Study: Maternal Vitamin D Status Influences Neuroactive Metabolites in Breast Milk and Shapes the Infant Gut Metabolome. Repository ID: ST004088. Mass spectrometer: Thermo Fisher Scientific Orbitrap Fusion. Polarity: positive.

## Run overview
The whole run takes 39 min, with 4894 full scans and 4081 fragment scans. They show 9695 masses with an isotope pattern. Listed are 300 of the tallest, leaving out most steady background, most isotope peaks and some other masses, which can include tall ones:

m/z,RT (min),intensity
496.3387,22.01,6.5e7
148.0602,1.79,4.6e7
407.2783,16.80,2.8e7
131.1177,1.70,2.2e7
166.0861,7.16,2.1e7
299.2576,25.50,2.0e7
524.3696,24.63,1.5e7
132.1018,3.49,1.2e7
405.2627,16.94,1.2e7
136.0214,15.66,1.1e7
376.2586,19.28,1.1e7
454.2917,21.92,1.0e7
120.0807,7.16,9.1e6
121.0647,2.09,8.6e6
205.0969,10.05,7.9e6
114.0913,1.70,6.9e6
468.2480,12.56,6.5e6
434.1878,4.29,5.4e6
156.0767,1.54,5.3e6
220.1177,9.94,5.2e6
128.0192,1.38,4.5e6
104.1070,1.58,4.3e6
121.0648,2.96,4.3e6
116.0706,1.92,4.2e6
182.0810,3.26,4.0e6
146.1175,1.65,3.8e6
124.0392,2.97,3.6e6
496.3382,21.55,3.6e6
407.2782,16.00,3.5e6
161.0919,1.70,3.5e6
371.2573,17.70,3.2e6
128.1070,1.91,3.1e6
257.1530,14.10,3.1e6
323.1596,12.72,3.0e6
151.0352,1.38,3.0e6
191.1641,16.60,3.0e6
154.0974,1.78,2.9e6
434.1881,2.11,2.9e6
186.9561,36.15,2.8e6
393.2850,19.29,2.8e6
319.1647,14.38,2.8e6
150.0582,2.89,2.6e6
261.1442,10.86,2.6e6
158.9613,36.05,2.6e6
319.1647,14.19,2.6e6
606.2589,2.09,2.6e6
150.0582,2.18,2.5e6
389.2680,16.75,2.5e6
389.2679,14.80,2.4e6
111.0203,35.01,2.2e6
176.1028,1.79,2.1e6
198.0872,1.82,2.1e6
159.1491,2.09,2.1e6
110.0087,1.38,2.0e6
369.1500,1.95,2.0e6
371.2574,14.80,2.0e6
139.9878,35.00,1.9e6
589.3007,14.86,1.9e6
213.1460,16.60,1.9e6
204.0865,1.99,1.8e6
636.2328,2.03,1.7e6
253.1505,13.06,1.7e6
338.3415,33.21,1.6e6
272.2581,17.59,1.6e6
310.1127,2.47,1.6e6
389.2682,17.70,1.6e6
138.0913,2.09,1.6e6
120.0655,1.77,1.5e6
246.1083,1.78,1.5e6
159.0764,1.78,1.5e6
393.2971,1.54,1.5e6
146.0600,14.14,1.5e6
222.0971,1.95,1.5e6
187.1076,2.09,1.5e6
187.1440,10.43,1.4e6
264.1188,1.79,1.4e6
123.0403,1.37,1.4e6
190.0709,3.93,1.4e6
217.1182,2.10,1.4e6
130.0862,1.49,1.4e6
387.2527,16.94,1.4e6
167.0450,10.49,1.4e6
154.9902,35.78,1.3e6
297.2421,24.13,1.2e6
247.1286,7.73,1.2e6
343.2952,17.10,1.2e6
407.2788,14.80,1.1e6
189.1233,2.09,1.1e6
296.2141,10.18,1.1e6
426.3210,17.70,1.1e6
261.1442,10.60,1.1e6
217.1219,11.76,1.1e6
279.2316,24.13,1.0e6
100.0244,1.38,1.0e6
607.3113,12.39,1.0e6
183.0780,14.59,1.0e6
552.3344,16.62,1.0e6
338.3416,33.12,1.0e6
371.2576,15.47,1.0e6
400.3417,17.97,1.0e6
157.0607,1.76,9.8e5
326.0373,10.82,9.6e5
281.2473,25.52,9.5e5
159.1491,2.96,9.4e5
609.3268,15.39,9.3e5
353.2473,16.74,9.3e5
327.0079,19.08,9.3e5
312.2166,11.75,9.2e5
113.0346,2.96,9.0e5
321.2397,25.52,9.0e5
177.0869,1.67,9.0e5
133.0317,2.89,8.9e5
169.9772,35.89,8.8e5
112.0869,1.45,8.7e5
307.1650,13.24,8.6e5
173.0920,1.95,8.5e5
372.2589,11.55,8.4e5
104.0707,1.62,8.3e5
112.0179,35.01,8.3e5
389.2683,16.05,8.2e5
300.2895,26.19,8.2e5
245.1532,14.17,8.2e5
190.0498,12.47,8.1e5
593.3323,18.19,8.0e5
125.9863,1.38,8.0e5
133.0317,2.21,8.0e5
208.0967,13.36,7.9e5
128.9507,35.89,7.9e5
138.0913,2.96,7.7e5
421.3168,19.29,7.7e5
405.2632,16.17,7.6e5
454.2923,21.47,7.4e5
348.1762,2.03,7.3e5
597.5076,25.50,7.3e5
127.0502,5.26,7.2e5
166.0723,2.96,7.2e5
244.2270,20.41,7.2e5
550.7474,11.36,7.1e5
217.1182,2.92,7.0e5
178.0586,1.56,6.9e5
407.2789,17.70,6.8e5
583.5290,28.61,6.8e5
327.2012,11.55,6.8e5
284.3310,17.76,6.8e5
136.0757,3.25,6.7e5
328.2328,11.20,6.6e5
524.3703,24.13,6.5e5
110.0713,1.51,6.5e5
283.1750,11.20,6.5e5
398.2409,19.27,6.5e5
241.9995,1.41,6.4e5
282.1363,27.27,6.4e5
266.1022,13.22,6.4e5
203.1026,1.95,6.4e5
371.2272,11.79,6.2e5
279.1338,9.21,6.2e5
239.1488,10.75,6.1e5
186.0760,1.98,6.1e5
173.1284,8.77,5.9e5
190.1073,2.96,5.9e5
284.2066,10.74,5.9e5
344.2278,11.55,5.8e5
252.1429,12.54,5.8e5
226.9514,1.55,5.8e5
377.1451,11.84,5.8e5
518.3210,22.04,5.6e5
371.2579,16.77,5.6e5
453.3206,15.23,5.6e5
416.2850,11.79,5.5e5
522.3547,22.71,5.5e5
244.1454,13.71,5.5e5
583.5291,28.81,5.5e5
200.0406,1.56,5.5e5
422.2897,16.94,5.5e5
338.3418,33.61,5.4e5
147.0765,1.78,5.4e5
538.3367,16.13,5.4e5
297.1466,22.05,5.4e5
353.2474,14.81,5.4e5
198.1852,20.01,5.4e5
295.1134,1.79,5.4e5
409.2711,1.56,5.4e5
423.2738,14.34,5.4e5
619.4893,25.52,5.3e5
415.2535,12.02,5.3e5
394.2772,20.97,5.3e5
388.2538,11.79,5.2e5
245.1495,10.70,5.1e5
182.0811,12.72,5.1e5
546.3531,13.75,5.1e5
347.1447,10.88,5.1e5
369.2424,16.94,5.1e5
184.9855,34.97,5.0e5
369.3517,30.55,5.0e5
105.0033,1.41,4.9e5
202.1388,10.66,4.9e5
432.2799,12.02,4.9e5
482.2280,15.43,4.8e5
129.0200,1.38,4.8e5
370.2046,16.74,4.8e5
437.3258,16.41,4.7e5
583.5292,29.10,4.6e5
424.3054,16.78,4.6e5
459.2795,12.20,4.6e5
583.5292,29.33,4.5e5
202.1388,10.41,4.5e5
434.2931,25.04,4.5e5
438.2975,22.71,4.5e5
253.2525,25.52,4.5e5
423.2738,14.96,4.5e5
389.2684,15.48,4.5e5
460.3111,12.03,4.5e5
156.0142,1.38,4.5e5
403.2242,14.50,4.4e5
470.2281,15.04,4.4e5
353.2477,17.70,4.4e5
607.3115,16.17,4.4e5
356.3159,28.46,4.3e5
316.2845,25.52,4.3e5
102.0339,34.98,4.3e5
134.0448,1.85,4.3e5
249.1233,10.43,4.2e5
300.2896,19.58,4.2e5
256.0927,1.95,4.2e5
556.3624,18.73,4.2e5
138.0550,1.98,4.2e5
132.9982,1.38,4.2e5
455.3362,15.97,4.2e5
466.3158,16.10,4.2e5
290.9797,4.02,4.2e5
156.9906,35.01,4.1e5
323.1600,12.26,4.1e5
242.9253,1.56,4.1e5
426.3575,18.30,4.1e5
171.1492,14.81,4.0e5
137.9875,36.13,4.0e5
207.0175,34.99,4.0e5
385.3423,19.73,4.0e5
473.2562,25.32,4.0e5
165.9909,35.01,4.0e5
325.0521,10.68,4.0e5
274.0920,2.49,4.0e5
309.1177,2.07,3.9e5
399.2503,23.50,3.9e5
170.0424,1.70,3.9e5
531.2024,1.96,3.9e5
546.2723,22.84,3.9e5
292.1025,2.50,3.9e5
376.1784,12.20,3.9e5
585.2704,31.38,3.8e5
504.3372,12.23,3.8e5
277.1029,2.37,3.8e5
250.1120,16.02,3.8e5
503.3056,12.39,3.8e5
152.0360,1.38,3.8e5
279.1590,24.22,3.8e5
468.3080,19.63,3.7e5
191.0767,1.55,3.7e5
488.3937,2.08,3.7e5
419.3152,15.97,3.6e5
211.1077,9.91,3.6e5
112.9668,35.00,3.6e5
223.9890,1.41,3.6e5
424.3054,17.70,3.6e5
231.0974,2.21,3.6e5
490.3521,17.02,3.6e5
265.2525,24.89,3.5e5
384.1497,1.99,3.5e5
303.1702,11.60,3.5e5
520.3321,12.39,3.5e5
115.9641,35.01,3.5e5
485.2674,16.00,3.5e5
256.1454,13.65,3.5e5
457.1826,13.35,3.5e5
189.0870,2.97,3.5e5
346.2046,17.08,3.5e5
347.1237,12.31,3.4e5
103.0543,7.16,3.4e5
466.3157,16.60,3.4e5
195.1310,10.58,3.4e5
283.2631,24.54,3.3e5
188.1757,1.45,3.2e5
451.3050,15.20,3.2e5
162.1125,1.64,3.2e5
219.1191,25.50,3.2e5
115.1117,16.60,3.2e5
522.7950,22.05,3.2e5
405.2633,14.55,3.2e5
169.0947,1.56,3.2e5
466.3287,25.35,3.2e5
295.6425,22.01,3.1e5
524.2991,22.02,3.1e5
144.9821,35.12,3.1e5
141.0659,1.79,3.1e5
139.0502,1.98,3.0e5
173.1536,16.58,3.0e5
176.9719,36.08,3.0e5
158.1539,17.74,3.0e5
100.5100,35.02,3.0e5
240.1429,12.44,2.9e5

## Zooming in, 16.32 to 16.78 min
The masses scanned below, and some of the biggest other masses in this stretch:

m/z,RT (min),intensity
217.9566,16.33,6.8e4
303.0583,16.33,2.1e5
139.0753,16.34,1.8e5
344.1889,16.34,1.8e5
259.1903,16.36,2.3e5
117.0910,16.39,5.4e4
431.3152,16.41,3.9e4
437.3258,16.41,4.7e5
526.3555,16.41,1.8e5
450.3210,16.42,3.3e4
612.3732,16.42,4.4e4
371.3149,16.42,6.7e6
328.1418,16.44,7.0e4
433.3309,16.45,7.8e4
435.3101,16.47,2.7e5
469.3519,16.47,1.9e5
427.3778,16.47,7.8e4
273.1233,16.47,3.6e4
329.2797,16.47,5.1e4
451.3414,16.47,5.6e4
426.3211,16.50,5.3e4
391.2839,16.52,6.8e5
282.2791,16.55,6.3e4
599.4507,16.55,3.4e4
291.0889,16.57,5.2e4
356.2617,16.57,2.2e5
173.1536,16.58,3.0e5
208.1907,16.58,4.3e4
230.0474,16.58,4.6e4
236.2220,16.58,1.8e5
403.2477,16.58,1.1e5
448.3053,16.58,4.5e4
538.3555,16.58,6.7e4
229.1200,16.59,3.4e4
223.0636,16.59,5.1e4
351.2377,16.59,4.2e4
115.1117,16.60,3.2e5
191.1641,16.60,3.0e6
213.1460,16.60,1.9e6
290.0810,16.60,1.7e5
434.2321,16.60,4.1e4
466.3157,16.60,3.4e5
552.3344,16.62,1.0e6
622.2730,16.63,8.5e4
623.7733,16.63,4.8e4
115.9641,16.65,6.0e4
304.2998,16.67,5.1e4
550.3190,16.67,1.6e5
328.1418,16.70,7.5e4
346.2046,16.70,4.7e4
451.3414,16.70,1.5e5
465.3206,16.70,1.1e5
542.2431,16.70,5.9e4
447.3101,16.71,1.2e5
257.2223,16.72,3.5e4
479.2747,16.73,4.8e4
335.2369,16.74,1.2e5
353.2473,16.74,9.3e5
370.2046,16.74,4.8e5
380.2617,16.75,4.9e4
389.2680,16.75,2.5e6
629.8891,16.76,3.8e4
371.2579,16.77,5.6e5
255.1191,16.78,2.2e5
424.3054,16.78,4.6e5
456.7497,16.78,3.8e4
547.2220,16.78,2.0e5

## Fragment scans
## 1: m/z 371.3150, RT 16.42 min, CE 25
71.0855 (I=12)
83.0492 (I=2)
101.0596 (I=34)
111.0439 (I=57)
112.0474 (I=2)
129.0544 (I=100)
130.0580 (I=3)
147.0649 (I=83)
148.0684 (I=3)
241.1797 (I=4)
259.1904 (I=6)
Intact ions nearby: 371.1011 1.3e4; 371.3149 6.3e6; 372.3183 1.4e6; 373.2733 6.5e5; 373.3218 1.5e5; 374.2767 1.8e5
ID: [M+H]+, C22H42O4, CCC(CCCC)COC(=O)CCCCC(=O)OCC(CC)CCCC, Di(2-ethylhexyl) adipate [level 2].
Peaks: 71.0855 C5H11+; 83.0492 C5H7O+; 101.0596 C5H9O2+; 111.0439 C6H7O2+; 129.0544 C6H9O3+; 147.0649 C6H11O4+; 241.1797 C14H25O3+; 259.1904 C14H27O4+

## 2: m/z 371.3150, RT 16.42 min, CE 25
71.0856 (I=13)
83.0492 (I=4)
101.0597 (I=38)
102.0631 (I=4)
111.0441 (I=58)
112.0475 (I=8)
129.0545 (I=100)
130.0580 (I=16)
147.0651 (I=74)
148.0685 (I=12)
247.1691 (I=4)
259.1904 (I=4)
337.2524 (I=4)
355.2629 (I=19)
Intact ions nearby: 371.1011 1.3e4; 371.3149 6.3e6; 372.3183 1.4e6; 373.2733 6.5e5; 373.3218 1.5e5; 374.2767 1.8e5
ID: C22H42O4, [M+H]+: Di(2-ethylhexyl) adipate or an isomer (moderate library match). CCCCC(CC)COC(=O)CCCCC(=O)OCC(CC)CCCC.
Peaks: 71.0856 C5H11+; 83.0492 C5H7O+; 101.0597 C5H9O2+; 111.0441 C6H7O2+; 129.0545 C6H9O3+; 147.0651 C6H11O4+; 259.1904 C14H27O4+

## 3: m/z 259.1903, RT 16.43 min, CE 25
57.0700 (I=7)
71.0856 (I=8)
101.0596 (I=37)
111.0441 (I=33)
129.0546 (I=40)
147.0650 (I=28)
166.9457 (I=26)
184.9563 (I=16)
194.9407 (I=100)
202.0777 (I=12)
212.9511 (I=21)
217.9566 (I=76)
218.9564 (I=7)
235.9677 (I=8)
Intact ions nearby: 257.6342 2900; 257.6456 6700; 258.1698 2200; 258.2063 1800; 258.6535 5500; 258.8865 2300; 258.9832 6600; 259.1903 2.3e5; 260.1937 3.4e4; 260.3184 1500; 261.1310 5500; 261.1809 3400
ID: Likely formula C14H26O4 ([M+H]+, ion C14H27O4+). Some main peaks are unassigned, so the spectrum may be mixed.

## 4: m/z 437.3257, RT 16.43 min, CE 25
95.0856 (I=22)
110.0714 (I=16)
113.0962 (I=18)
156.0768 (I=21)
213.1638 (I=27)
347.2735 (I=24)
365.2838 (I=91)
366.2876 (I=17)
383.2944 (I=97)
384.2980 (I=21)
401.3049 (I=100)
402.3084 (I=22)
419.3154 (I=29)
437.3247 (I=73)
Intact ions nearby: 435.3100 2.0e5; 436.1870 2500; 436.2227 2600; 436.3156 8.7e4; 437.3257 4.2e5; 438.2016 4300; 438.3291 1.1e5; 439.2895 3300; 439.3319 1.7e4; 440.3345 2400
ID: The ion is C26H45O5+.
Peaks: 95.0856 C7H11+; 113.0962 C7H13O+; 213.1638 C16H21+; 347.2735 C26H35+; 365.2838 C26H37O+; 383.2944 C26H39O2+; 401.3049 C26H41O3+; 419.3154 C26H43O4+; 437.3247 precursor

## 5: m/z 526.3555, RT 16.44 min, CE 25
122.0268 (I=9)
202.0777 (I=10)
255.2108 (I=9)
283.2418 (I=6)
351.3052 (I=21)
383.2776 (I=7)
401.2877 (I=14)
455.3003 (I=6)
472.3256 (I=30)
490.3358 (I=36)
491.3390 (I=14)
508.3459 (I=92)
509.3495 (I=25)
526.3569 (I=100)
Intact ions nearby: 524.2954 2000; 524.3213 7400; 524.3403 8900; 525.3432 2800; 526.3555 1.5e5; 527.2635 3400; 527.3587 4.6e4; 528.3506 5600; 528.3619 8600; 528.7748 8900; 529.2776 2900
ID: Formula candidates: C29H52NO5S+ 0.88. If right, neutral C29H51NO5S, [M+H]+. Under C29H52NO5S+: peaks explained: 508.3459 C29H50NO4S+, 490.3358 C29H48NO3S+, 472.3256 C29H46NO2S+, 401.2877 C26H41OS+, 351.3052 C26H39+, 283.2418 C21H31+, 255.2108 C19H27+, 122.0268 C3H8NO2S+. Neutral losses: H2O to 508.3459, 2 H2O to 490.3358.

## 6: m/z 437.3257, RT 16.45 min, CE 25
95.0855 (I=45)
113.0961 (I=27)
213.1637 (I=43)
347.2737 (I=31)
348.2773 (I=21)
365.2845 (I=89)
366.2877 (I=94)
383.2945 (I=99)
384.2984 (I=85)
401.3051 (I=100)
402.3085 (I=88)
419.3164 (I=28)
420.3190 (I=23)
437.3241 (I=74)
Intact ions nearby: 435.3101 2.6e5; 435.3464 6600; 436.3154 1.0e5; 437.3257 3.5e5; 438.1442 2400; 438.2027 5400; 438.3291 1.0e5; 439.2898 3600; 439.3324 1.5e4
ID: The ion is C26H45O5+.
Peaks: 95.0855 C7H11+; 113.0961 C7H13O+; 213.1637 C16H21+; 347.2737 C26H35+; 365.2845 C26H37O+; 383.2945 C26H39O2+; 401.3051 C26H41O3+; 419.3164 C26H43O4+; 437.3241 precursor

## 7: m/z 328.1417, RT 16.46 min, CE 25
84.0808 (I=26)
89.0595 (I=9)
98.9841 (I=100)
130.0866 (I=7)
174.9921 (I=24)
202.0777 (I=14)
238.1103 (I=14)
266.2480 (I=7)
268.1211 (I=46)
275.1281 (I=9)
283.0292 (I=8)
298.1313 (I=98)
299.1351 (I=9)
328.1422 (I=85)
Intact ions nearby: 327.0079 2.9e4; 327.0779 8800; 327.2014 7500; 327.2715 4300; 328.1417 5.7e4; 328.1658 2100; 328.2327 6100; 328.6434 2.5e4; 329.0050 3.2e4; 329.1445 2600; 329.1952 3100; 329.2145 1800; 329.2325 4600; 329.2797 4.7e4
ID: Formula candidates: C14H23N3O4P+ 0.36. Neutral losses: CH2O to 298.1313, C2H4O2 to 268.1211. By mass alone: 130.0866 C6H12NO2+, 89.0595 C4H9O2+, 84.0808 C5H10N+. Commonly read as 84.0808 (lysine or pipecolate immonium), though other structures fit.

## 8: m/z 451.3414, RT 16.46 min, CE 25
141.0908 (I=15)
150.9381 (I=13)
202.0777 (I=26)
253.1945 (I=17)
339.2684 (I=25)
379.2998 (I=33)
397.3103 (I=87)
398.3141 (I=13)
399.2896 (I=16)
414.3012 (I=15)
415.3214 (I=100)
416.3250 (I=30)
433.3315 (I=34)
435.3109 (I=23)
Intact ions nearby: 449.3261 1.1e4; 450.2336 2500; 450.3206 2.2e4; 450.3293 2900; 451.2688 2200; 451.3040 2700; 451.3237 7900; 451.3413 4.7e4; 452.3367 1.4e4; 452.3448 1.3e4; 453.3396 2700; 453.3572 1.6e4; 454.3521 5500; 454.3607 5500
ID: The ion is C27H47O5+.
Peaks: 141.0908 C8H13O2+; 339.2684 C24H35O+; 379.2998 C27H39O+; 397.3103 C27H41O2+; 399.2896 C26H39O3+; 415.3214 C27H43O3+; 433.3315 C27H45O4+; 435.3109 C26H43O5+

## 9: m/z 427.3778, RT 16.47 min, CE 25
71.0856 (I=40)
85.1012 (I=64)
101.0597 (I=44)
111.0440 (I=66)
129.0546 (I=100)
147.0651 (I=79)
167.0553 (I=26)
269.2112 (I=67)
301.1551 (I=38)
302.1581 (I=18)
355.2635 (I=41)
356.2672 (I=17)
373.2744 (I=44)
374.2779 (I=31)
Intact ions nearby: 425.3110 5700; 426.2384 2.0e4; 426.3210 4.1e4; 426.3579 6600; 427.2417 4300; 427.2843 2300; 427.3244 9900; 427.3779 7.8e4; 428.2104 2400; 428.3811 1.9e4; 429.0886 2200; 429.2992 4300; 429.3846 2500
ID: Likely formula C26H50O4 ([M+H]+, ion C26H51O4+).
Peaks: 71.0856 C5H11+; 85.1012 C6H13+; 101.0597 C5H9O2+; 111.0440 C6H7O2+; 129.0546 C6H9O3+; 147.0651 C6H11O4+; 269.2112 C16H29O3+
Ranked candidates for C26H50O4 [M+H]+: bis(8-methylnonyl) hexanedioate, CC(C)CCCCCCCOC(=O)CCCCC(=O)OCCCCCCCC(C)C (20%); didecyl hexanedioate, CCCCCCCCCCOC(=O)CCCCC(=O)OCCCCCCCCCC (5%); CC(C)CCCC(C)CCOC(=O)CCCCC(=O)OCCC(C)CCCC(C)C (in silico) (4%); bis(5-methyl-2-propan-2-ylhexyl) hexanedioate, CC(C)CCC(COC(=O)CCCCC(=O)OCC(CCC(C)C)C(C)C)C(C)C (4%); bis(2-ethyloctyl) hexanedioate, CCCCCCC(CC)COC(=O)CCCCC(=O)OCC(CC)CCCCCC (4%); none of these (63%)

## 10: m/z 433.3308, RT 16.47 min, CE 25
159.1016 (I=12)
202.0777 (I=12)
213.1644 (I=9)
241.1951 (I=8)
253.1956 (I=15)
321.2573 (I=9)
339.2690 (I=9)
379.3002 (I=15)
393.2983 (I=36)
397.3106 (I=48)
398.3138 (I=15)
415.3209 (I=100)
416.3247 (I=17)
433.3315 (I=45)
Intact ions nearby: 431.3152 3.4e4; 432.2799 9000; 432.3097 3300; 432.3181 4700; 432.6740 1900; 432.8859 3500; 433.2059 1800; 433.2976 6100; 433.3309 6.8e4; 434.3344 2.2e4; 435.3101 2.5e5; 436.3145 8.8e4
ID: Comes out with scan 8, whose fragments include this mass, so it may be a piece broken off in the ion source. From this scan alone: The ion is C27H45O4+.
Peaks: 159.1016 C8H15O3+; 213.1644 C16H21+; 241.1951 C18H25+; 321.2573 C24H33+; 339.2690 C24H35O+; 379.3002 C27H39O+; 393.2983 C24H41O4+; 397.3106 C27H41O2+; 415.3209 C27H43O3+; 433.3315 precursor

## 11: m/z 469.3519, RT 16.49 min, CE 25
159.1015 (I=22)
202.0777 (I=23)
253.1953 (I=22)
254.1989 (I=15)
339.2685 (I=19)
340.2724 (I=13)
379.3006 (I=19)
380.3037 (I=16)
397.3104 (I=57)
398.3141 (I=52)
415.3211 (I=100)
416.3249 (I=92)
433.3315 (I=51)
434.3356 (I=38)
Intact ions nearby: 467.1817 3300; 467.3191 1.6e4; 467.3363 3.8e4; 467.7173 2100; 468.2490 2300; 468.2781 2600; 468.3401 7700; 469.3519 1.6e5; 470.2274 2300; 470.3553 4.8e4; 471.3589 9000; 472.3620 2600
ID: Likely formula C27H48O6 ([M+H]+, ion C27H49O6+).
Peaks: 159.1015 C8H15O3+; 253.1953 C19H25+; 339.2685 C24H35O+; 379.3006 C27H39O+; 397.3104 C27H41O2+; 415.3211 C27H43O3+; 433.3315 C27H45O4+

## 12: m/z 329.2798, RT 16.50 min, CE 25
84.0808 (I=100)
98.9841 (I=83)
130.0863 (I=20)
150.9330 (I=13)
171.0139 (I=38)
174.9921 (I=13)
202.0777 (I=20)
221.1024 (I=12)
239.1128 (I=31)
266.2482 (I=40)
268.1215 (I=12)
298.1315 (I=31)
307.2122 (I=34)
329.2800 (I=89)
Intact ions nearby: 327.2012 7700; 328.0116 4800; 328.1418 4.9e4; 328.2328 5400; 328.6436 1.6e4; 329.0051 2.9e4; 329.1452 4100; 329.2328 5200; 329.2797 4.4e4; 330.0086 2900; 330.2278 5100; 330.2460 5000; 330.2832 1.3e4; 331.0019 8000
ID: Likely formula C18H36N2O3 ([M+H]+, ion C18H37N2O3+). Some main peaks are unassigned, so the spectrum may be mixed. The spectrum may be mixed.

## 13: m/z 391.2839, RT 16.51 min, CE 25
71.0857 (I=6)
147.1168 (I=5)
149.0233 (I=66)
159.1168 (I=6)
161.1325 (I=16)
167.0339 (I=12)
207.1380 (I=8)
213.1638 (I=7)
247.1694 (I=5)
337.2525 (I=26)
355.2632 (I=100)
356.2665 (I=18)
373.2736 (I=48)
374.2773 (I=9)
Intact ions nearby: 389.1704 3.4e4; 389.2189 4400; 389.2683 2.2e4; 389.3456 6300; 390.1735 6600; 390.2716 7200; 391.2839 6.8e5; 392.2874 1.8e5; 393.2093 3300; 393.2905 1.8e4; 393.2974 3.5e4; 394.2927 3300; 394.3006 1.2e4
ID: The ion is C24H39O4+.
Peaks: 71.0857 C5H11+; 147.1168 C11H15+; 149.0233 C8H5O3+; 159.1168 C12H15+; 161.1325 C12H17+; 167.0339 C8H7O4+; 207.1380 C13H19O2+; 213.1638 C16H21+; 247.1694 C16H23O2+; 337.2525 C24H33O+; 355.2632 C24H35O2+; 373.2736 C24H37O3+

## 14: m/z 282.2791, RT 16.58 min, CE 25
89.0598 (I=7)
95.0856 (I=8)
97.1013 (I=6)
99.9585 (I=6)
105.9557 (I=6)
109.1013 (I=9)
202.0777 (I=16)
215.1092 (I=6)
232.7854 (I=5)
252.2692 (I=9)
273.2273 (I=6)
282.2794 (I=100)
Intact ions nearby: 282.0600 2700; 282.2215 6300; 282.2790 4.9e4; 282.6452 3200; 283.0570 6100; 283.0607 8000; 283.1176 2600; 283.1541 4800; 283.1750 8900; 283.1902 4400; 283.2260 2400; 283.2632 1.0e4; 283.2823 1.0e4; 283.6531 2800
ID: Tentative composition C18H36NO+.

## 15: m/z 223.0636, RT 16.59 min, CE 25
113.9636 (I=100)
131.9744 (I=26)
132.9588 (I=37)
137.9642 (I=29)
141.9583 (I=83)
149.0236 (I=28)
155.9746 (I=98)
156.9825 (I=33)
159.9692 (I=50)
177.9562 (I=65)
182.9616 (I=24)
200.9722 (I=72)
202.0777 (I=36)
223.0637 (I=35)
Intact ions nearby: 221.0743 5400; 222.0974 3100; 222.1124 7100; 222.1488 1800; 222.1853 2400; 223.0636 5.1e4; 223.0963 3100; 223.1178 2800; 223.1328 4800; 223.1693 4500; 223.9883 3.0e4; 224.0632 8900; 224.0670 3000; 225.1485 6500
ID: Likely inorganic or metal-containing ion. A better scan would help confirm this.

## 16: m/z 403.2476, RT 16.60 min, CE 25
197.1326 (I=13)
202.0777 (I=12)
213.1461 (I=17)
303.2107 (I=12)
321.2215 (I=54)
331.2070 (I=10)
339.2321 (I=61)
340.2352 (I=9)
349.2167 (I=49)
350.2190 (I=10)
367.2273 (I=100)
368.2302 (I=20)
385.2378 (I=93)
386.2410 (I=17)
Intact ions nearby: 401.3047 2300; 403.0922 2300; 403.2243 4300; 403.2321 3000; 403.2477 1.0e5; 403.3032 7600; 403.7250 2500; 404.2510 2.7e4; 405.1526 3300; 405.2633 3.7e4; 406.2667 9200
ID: Tentative: Dehydrocholic acid (C24H34O5, [M+H]+), CC(CCC(=O)O)C1CCC2C3C(=O)CC4CC(=O)CCC4(C)C3CC(=O)C12C, or a close isomer.
Peaks: 197.1326 C15H17+; 303.2107 C23H27+; 321.2215 C23H29O+; 339.2321 C23H31O2+; 349.2167 C24H29O2+; 367.2273 C24H31O3+; 385.2378 C24H33O4+

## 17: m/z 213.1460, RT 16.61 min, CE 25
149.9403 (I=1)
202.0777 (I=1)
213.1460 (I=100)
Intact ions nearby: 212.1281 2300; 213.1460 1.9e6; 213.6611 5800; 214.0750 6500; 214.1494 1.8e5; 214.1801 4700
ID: The ion is C10H22NaO3+. This ion alone may not settle the call.

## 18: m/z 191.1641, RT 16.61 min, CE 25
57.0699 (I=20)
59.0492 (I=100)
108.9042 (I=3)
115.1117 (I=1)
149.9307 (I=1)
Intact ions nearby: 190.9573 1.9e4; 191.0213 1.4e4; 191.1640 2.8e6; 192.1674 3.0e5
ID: Appears at about the same time as scan 17, and together they fit one molecule, C10H22O3, as [M+Na]+ there and [M+H]+ here. So this ion is probably C10H23O3+.
Peaks: 57.0699 C4H9+; 59.0492 C3H7O+

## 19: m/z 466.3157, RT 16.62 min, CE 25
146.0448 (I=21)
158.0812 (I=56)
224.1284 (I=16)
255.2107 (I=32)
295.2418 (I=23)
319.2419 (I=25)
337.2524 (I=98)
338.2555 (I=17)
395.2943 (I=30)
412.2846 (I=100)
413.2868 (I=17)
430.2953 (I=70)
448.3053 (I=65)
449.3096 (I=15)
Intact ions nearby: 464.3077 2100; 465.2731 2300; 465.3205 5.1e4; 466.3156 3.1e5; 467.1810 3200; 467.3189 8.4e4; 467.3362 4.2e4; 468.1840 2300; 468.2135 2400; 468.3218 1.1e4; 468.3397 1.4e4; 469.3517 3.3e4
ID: Level 3: C26H43NO6 | [M+H]+ | glycocholic acid or isomer | CC(CCC(=O)NCC(=O)O)C1CCC2C3C(O)CC4CC(O)CCC4(C)C3CC(O)C12C.
Peaks: 158.0812 C7H12NO3+; 319.2419 C24H31+; 337.2524 C24H33O+; 412.2846 C26H38NO3+; 430.2953 C26H40NO4+; 448.3053 C26H42NO5+

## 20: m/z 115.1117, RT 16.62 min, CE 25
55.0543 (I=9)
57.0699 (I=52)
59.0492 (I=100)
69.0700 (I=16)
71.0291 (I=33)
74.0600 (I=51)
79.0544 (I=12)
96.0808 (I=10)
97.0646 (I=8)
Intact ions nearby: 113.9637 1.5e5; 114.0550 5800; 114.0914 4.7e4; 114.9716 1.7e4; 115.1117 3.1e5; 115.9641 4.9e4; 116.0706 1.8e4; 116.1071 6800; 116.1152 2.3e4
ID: Likely formula C7H14O ([M+H]+, ion C7H15O+).
Peaks: 55.0543 C4H7+; 57.0699 C4H9+; 59.0492 C3H7O+; 69.0700 C5H9+

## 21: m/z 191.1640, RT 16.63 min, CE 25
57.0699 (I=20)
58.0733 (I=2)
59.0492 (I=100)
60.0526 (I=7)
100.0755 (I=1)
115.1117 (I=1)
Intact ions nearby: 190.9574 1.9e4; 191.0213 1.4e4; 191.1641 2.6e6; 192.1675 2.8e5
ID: Comes out with scan 17, and together they fit one molecule, C10H22O3, as [M+Na]+ there and [M+H]+ here. That would make the ion C10H23O3+.
Peaks: 57.0699 C4H9+; 59.0492 C3H7O+
Ranked candidates for C10H22O3 [M+H]+: 1-(1-butoxypropan-2-yloxy)propan-2-ol, CCCCOCC(C)OCC(C)O (24%); 2-(2-butoxypropoxy)propan-1-ol, CCCCOC(C)COC(C)CO (5%); 3-(3-butoxypropoxy)propan-1-ol, CCCCOCCCOCCCO (in silico) (3%); none of these (68%)

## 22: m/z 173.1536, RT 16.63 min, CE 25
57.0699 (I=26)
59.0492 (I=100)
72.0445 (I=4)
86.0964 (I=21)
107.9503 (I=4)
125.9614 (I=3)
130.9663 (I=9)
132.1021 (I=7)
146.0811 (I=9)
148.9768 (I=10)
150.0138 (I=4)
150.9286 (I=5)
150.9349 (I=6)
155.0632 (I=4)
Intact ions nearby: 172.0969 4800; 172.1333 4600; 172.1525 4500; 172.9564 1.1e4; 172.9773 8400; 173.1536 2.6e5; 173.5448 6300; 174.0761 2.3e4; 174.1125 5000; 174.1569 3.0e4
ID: By mass alone: 59.0492 C3H7O+, 57.0699 C4H9+.

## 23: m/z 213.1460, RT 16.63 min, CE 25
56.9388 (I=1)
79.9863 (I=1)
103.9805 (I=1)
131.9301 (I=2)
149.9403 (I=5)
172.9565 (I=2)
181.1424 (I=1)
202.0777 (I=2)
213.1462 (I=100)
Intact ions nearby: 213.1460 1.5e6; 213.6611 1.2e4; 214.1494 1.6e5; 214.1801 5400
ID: Appears at about the same time as scan 18, and the two masses fit one molecule, C10H22O3, as [M+H]+ there and [M+Na]+ here. The ion is then C10H22NaO3+.

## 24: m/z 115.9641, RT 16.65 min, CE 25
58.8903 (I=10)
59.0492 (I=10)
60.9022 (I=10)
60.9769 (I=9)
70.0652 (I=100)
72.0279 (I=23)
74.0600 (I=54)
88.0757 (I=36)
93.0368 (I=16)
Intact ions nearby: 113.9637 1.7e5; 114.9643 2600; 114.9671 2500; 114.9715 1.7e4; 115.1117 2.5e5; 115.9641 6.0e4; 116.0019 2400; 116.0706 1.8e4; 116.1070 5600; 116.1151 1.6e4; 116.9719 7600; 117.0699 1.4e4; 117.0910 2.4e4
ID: Not annotated.

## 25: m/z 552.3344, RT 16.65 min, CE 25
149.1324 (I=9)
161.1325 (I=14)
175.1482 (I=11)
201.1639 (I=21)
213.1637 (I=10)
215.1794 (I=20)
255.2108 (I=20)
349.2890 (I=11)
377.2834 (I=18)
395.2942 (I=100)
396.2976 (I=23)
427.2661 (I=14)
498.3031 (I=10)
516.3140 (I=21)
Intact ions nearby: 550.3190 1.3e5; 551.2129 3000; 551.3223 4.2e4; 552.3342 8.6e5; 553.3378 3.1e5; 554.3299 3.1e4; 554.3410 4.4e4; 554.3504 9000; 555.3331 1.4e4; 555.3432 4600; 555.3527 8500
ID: C30H50NO6S+ fits the precursor's mass; [M+H]+ of C30H49NO6S. Structure not assigned.
Peaks: 149.1324 C11H17+; 161.1325 C12H17+; 175.1482 C13H19+; 201.1639 C15H21+; 213.1637 C16H21+; 215.1794 C16H23+; 255.2108 C19H27+; 349.2890 C26H37+; 377.2834 C27H37O+; 395.2942 C27H39O2+; 427.2661 C27H39O2S+; 498.3031 C30H44NO3S+; 516.3140 C30H46NO4S+

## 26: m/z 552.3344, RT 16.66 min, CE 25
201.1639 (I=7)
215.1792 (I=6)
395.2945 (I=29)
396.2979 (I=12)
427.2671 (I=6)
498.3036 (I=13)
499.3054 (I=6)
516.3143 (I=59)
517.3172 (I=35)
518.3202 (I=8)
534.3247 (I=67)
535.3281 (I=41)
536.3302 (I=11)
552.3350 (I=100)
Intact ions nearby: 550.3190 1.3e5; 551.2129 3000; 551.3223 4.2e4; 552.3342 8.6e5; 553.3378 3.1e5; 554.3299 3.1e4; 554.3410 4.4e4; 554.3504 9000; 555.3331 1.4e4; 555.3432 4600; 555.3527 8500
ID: Neutral losses: H2O to 534.3247, 2 H2O to 516.3143, 3 H2O to 498.3036.

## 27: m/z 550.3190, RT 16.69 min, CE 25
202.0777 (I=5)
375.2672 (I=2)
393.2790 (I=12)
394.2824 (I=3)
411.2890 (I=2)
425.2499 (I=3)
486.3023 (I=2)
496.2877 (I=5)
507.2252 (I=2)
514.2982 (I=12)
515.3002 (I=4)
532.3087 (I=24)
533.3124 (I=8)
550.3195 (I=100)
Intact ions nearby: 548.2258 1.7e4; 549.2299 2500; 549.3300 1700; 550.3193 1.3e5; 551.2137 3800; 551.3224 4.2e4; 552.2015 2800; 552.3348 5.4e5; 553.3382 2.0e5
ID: Neutral losses: H2O to 532.3087, 2 H2O to 514.2982, 3 H2O to 496.2877, CH2O2 + H2O to 486.3023.

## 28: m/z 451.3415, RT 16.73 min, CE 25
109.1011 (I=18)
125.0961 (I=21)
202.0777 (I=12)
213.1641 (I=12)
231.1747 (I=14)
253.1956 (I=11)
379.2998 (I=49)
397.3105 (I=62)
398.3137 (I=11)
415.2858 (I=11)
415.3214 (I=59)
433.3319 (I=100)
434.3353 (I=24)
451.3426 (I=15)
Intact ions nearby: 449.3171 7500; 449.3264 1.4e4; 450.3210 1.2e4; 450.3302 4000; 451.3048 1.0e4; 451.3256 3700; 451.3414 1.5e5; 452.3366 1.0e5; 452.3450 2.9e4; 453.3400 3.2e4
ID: The ion is C27H47O5+.
Peaks: 109.1011 C8H13+; 125.0961 C8H13O+; 213.1641 C16H21+; 231.1747 C16H23O+; 379.2998 C27H39O+; 397.3105 C27H41O2+; 415.3214 C27H43O3+; 433.3319 C27H45O4+; 451.3426 precursor

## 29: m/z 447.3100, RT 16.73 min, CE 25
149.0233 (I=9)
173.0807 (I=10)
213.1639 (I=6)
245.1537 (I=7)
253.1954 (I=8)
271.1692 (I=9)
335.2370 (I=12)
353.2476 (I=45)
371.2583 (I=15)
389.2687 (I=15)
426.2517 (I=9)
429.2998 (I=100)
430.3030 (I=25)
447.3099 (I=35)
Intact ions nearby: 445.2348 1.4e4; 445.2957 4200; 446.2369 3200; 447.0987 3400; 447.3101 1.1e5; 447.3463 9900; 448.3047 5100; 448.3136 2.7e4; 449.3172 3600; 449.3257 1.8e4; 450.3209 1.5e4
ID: The ion is C27H43O5+. Likely class: Steroids and steroid derivatives.
Peaks: 149.0233 C8H5O3+; 173.0807 C8H13O4+; 213.1639 C16H21+; 245.1537 C16H21O2+; 253.1954 C19H25+; 271.1692 C18H23O2+; 335.2370 C24H31O+; 353.2476 C24H33O2+; 371.2583 C24H35O3+; 389.2687 C24H37O4+; 429.2998 C27H41O4+; 447.3099 precursor

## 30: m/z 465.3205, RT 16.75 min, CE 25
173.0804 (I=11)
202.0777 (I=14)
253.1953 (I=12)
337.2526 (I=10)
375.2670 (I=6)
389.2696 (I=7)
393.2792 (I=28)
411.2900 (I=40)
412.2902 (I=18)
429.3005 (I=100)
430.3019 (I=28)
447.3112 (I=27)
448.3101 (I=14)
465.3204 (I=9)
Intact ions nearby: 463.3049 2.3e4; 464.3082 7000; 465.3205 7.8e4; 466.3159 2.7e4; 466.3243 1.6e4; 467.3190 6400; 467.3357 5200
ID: Tentative composition C27H45O6+. Likely class: Steroids and steroid derivatives.
Peaks: 173.0804 C8H13O4+; 253.1953 C19H25+; 337.2526 C24H33O+; 375.2670 C27H35O+; 389.2696 C24H37O4+; 393.2792 C27H37O2+; 411.2900 C27H39O3+; 429.3005 C27H41O4+; 447.3112 C27H43O5+; 465.3204 precursor

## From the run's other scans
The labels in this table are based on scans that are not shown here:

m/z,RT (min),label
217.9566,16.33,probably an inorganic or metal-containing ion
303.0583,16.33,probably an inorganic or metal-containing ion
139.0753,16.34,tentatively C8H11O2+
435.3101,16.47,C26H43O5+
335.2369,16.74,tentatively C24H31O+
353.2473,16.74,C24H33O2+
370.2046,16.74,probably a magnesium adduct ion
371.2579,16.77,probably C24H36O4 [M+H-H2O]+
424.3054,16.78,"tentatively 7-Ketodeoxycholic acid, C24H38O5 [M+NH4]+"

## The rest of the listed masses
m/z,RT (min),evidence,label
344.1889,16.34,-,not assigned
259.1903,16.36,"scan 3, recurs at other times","probably C14H26O4 [M+H]+ (the spectrum may be mixed) (perhaps background, or a peak's tail)"
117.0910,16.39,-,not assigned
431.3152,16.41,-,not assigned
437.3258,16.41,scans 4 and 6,C26H45O5+
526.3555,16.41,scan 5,not assigned
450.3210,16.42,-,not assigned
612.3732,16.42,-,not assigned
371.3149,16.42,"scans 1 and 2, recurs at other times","putatively Di(2-ethylhexyl) adipate, C22H42O4 [M+H]+, usually a lab contaminant (perhaps background, or a peak's tail)"
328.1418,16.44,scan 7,not assigned
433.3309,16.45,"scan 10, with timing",probably [M+H-2H2O]+ of the molecule that gives 469.3519 (C27H48O6)
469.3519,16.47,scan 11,probably C27H48O6 [M+H]+
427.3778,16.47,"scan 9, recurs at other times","probably C26H50O4 [M+H]+ (perhaps background, or a peak's tail)"
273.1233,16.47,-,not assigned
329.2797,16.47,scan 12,probably C18H36N2O3 [M+H]+ (the spectrum may be mixed)
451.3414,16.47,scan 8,C27H47O5+
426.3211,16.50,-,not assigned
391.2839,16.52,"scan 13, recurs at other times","C24H39O4+ (perhaps background, or a peak's tail)"
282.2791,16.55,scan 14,tentatively C18H36NO+
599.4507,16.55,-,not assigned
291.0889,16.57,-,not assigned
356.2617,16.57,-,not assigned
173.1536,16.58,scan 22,not assigned
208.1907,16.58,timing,probably [M+NH4]+ of the molecule that gives 191.1641 (C10H22O3)
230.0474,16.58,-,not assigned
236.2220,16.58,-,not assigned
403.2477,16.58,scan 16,"tentatively Dehydrocholic acid or an isomer, C24H34O5 [M+H]+"
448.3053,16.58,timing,probably [M+H-H2O]+ of the molecule that gives 466.3157 (tentatively glycocholic acid or an isomer)
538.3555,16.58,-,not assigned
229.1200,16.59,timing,probably [M+K]+ of the molecule that gives 191.1641 (C10H22O3)
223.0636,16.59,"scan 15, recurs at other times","probably an inorganic or metal-containing ion (perhaps background, or a peak's tail)"
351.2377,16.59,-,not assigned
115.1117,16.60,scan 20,probably C7H14O [M+H]+
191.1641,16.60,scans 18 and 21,probably C10H22O3 [M+H]+
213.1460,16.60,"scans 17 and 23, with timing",probably [M+Na]+ of the molecule that gives 191.1641 (C10H22O3)
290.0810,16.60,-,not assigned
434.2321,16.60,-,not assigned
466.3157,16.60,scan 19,"tentatively glycocholic acid or an isomer, C26H43NO6 [M+H]+"
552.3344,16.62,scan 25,probably C30H49NO6S [M+H]+
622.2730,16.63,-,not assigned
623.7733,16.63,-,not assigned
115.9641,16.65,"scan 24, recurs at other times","not assigned (perhaps background, or a peak's tail)"
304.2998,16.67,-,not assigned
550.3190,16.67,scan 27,not assigned
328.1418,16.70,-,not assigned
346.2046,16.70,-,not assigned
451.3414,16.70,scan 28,C27H47O5+
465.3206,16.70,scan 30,tentatively C27H45O6+
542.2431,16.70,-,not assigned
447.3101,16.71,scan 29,C27H43O5+
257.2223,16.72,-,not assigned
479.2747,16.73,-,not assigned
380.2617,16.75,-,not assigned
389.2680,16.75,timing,probably [M+H-H2O]+ of the molecule that gives 424.3054 (tentatively 7-Ketodeoxycholic acid)
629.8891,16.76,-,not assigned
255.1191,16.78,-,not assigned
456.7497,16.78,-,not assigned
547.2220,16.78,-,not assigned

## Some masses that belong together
- At 16.47 min, 2 masses probably come from one molecule, C27H48O6: 469.3519 [M+H]+ and 433.3309 [M+H-2H2O]+.
- At 16.60 min, 2 masses probably come from one molecule, tentatively glycocholic acid or an isomer (C26H43NO6): 466.3157 [M+H]+ and 448.3053 [M+H-H2O]+.
- At 16.60 min, 4 masses probably come from one molecule, C10H22O3: 191.1641 [M+H]+, 213.1460 [M+Na]+, 208.1907 [M+NH4]+ and 229.1200 [M+K]+.
- At 16.78 min, 2 masses probably come from one molecule, tentatively 7-Ketodeoxycholic acid (C24H38O5): 424.3054 [M+NH4]+ and 389.2680 [M+H-H2O]+.